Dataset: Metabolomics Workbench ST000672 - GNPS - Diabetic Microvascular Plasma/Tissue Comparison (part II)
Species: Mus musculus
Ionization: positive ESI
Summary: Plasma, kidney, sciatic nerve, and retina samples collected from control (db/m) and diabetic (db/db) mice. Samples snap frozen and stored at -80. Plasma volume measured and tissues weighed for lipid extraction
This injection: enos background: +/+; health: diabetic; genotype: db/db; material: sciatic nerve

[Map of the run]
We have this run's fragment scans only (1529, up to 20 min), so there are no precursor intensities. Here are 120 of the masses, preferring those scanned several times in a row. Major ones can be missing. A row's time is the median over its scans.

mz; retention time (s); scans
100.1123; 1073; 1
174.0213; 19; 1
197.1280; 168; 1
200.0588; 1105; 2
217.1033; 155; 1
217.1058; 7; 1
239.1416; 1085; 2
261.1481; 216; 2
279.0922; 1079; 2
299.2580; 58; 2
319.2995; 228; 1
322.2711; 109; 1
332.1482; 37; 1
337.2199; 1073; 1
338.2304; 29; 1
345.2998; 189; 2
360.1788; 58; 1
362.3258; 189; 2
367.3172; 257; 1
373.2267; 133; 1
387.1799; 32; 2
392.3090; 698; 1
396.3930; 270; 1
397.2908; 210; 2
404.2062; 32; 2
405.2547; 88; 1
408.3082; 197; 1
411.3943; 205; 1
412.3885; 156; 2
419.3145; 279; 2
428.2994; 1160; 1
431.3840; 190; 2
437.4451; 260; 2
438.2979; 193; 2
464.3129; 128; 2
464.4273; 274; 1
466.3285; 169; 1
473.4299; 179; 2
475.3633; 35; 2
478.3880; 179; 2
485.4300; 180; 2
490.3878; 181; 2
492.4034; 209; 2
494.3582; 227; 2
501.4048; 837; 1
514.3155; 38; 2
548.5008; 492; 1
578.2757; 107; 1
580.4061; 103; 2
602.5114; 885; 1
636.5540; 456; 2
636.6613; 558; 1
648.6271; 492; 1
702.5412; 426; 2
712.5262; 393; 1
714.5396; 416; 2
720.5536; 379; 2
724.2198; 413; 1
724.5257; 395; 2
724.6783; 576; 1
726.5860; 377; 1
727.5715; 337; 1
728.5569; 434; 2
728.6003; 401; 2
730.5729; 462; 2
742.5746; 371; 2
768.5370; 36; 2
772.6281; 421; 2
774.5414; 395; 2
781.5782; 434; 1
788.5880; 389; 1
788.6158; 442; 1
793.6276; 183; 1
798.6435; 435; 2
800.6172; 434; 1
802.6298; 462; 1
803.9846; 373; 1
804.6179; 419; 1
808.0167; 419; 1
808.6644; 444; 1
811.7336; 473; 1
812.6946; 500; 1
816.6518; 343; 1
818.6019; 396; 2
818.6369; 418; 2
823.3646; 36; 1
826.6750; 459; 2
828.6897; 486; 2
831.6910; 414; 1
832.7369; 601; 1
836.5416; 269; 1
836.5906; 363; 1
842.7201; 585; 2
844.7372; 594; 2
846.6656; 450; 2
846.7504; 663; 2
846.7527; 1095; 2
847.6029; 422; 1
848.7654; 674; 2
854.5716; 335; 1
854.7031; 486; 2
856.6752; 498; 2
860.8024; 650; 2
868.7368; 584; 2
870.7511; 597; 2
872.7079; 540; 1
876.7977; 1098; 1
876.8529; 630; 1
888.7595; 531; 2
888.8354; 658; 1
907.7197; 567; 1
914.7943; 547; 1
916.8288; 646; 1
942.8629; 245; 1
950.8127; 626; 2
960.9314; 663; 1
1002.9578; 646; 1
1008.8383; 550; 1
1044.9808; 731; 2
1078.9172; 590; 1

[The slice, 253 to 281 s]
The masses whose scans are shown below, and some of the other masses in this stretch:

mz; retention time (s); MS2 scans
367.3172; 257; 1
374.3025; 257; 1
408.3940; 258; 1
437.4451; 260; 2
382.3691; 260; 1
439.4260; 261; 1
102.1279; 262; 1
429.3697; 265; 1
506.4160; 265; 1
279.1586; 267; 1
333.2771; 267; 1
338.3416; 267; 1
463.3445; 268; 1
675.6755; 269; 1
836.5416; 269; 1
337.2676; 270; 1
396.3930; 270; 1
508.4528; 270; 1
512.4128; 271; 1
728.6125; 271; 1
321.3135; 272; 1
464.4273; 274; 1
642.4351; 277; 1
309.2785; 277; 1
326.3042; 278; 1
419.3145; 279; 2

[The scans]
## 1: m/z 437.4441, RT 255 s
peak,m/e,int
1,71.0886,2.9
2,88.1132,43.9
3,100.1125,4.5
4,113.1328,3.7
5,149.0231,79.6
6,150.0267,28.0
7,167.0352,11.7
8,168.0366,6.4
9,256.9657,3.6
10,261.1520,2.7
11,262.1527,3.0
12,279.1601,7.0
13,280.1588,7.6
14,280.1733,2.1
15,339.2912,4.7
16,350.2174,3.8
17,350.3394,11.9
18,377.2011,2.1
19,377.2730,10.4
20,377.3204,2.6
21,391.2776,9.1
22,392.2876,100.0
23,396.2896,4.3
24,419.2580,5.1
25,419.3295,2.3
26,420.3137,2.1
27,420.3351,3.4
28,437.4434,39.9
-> Ion formula C28H57N2O+; adduct and structure open. This scan alone may not settle the call.

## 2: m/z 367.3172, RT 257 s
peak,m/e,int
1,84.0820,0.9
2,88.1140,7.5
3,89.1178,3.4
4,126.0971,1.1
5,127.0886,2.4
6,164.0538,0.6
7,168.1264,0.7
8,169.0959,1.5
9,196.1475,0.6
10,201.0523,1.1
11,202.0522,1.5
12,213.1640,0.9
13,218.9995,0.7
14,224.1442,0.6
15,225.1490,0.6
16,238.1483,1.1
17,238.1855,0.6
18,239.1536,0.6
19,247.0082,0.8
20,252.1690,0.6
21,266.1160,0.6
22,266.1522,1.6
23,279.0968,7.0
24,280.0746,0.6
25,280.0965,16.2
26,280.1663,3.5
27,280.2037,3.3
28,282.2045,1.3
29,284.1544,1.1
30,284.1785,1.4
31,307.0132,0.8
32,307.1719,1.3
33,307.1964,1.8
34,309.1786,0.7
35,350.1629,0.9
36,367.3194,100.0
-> Tentative composition C21H44NaO3+. This ion alone may not settle the call.

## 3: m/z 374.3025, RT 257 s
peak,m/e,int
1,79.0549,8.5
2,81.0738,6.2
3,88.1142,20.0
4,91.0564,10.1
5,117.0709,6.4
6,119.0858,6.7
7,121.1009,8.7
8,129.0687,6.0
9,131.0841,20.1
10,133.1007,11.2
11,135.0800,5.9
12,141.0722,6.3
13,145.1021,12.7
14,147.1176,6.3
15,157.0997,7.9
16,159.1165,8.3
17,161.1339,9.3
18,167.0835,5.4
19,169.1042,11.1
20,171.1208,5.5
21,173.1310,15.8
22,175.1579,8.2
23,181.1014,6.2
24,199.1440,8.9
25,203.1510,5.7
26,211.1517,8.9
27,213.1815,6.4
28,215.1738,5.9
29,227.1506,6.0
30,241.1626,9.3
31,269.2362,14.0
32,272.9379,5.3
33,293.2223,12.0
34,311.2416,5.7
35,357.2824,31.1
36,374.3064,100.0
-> Tentative composition C24H40NO2+. This scan alone may not settle the call.

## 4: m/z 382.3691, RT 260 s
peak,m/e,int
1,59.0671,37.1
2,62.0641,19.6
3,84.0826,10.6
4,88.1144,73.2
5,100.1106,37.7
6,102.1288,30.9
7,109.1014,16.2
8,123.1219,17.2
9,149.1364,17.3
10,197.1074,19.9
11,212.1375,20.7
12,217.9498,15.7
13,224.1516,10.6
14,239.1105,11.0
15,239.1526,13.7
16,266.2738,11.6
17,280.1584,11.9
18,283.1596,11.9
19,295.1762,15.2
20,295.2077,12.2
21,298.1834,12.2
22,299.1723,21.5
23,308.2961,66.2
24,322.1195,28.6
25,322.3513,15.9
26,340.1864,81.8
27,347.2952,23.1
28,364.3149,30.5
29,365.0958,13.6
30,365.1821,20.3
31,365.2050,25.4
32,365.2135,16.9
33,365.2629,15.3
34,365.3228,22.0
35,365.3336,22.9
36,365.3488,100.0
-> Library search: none. Formula: undetermined. Mass differences fit C2H4O2 to 322.3513. By mass alone: 109.1014 C8H13+, 102.1288 C6H16N+.

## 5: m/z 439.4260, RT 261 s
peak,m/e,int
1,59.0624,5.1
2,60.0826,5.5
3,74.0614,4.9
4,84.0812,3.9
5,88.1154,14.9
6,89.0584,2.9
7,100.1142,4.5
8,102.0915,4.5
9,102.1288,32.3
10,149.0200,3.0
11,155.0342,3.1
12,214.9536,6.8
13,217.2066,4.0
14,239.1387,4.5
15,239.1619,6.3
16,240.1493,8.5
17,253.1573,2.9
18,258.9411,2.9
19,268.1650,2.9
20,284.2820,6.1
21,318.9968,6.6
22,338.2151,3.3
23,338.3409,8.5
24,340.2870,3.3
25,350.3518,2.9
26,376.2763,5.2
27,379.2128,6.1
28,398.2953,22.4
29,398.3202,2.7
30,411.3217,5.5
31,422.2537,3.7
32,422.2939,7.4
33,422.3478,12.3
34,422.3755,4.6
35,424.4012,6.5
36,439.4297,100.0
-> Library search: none. Formula: undetermined. By mass alone: 102.1288 C6H16N+, 84.0812 C5H10N+.

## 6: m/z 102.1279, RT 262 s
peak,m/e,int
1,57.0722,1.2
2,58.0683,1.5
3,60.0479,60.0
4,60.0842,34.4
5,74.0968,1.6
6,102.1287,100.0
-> Tentative composition C6H16N+.

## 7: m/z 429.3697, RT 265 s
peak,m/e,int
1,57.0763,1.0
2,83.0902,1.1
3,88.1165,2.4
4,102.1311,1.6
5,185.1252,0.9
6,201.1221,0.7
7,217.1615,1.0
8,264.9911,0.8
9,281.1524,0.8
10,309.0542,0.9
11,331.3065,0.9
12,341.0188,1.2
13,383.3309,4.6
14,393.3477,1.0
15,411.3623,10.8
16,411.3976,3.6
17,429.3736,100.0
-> Tentative composition C29H49O2+.
Assigned peaks:
383.3309 = C27H43O+ (loss of C2H6O)
411.3623 = C29H47O+ (loss of H2O)
429.3736 = C29H49O2+ (precursor)

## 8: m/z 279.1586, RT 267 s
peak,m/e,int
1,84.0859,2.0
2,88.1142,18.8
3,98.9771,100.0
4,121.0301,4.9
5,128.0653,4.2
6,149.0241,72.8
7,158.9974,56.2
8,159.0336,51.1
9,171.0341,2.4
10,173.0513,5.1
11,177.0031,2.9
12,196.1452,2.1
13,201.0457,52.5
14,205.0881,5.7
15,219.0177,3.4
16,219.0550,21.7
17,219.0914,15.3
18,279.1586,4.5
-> Likely calcium adduct ion: CaC10H27N2O4+.

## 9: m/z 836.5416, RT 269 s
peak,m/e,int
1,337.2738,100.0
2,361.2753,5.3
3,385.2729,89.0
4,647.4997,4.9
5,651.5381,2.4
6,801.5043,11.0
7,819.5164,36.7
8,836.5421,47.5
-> C46H79NO10P+; most likely C46H75O10P as [M+NH4]+. No structure assigned. Class: Glycerophospholipids.
Assigned peaks:
337.2738 = C21H37O3+
361.2753 = C23H37O3+
801.5043 = C46H74O9P+ (loss of H2O + NH3)
819.5164 = C46H76O10P+ (loss of NH3)
836.5421 = C46H79NO10P+ (precursor)

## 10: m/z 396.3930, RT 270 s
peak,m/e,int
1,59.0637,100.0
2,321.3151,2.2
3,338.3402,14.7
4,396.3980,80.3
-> Tentative composition C24H50N3O+. This ion alone may not settle the call. Much of the strong signal is not assigned to this ion.

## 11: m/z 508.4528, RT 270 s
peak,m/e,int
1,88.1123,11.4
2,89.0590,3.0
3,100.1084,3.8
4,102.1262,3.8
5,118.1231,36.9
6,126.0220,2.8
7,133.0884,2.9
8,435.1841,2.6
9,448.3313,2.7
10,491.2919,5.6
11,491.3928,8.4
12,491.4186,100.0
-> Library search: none. Candidate ion formulas, none certain: C32H62NOS+, score 0.09. By mass alone: 118.1231 C6H16NO+, 88.1123 C5H14N+.

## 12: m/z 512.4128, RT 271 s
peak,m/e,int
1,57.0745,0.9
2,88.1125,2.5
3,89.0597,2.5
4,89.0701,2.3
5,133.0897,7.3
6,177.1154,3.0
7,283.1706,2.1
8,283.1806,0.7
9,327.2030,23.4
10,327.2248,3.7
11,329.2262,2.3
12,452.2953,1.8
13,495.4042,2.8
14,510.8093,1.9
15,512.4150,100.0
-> Tentative composition C26H58NO8+. This scan alone may not settle the call.
Assigned peaks:
89.0597 = C4H9O2+
177.1154 = C11H15NO+•
327.2030 = C14H31O8+ (loss of C12H27N)
512.4150 = C26H58NO8+ (precursor)

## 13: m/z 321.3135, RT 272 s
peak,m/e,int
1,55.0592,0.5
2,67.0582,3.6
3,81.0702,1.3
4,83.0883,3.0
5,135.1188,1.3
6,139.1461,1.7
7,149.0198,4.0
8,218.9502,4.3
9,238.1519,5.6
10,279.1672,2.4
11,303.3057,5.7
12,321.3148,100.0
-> Tentative composition C22H41O+.

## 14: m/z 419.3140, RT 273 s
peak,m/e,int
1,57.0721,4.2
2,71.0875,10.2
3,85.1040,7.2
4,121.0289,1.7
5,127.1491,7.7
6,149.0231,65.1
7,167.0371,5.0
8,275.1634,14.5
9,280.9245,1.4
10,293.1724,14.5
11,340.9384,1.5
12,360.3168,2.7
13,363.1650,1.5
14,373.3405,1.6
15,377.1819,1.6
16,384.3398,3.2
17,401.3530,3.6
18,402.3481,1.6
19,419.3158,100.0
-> Tentative composition C26H43O4+. Class: Benzene and substituted derivatives. This scan alone may not settle the call.
Assigned peaks:
127.1491 = C9H19+
149.0231 = C8H5O3+
275.1634 = C17H23O3+ (loss of C9H20O)
419.3158 = C26H43O4+ (precursor)
Structure candidates for C26H42O4 [M+H]+, most likely first:
Diisononyl phthalate, CC(C)CCCCCCOC(=O)c1ccccc1C(=O)OCCCCCCC(C)C, p=7%
bis(4,6-dimethylheptyl) benzene-1,2-dicarboxylate, CC(C)CC(C)CCCOC(=O)c1ccccc1C(=O)OCCCC(C)CC(C)C, p=3%
other, p=90%

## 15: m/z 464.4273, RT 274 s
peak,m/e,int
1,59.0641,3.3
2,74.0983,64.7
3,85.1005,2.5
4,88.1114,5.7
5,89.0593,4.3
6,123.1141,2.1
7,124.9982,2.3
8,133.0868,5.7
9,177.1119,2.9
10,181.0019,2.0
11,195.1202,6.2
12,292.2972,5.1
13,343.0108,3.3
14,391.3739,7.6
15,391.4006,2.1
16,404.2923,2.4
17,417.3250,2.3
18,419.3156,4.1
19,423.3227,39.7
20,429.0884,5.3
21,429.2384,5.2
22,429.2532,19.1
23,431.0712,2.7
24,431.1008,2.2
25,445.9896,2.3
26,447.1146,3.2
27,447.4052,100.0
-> [M+NH4]+ of C26H54O5; a weak lead is 2-[2-[2-(2-octadecoxyethoxy)ethoxy]ethoxy]ethanol, CCCCCCCCCCCCCCCCCCOCCOCCOCCOCCO or something close to it.

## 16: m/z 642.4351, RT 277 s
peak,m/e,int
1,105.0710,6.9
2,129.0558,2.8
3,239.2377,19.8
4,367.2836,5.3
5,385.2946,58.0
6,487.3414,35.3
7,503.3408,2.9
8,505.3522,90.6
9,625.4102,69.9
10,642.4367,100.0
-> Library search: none. Candidate ion formulas, none certain: C38H60NO7+, score 0.76. Top candidate: [M+NH4]+ of C38H56O7. Assuming C38H60NO7+: assigned ions: 625.4102 C38H57O7+, 505.3522 C30H49O6+, 487.3414 C30H47O5+, 385.2946 C22H41O5+, 367.2836 C22H39O4+, 239.2377 C16H31O+, 105.0710 C8H9+. Mass differences fit NH3 to 625.4102.

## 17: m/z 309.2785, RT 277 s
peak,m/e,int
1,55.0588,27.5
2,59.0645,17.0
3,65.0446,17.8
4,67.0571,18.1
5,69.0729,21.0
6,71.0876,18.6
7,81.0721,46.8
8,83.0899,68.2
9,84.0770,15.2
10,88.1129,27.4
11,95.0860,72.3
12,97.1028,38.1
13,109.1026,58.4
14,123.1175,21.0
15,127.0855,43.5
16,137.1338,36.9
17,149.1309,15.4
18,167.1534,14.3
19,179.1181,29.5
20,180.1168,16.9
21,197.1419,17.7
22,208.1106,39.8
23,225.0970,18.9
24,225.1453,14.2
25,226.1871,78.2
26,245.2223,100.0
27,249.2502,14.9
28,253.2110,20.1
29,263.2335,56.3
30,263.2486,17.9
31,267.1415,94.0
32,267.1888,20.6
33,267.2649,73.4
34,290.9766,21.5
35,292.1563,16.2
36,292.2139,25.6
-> Tentative composition C20H37O2+.

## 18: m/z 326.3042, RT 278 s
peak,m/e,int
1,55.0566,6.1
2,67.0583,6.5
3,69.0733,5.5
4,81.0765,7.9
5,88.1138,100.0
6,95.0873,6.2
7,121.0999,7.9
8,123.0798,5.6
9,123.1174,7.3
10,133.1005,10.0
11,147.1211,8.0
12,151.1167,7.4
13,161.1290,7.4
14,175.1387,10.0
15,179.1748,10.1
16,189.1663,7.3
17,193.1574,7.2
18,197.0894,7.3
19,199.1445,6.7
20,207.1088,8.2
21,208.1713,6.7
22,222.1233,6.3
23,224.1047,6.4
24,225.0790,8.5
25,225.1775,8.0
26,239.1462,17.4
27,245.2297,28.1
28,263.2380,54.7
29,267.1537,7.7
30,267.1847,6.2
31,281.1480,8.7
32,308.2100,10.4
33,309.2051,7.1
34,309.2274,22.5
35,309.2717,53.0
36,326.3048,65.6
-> Ion formula C20H40NO2+; adduct and structure open.

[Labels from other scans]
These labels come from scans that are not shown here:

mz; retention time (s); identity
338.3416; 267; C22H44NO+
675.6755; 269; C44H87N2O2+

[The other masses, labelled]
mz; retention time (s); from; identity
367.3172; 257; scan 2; tentatively C21H44NaO3+
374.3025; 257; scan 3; tentatively C24H40NO2+
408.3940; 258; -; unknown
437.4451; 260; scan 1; probably C28H57N2O+
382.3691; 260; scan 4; unknown
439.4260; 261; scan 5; unknown
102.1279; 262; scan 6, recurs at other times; tentatively C6H16N+ (perhaps background, or a peak's tail)
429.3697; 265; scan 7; tentatively C29H49O2+
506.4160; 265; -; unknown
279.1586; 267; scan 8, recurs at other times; probably a calcium adduct ion (perhaps background, or a peak's tail)
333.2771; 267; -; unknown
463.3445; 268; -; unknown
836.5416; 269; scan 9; probably C46H75O10P [M+NH4]+
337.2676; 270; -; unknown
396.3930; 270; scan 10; tentatively C24H50N3O+ (the spectrum may be mixed)
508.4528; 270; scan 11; unknown
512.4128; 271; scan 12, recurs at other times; tentatively C26H58NO8+ (perhaps background, or a peak's tail)
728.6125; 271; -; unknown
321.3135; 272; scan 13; tentatively C22H41O+
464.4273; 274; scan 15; tentatively 2-[2-[2-(2-octadecoxyethoxy)ethoxy]ethoxy]ethanol or an isomer, C26H54O5 [M+NH4]+, usually a lab contaminant
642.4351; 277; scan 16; unknown
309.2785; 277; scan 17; tentatively C20H37O2+
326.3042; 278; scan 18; probably C20H40NO2+
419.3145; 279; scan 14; tentatively C26H43O4+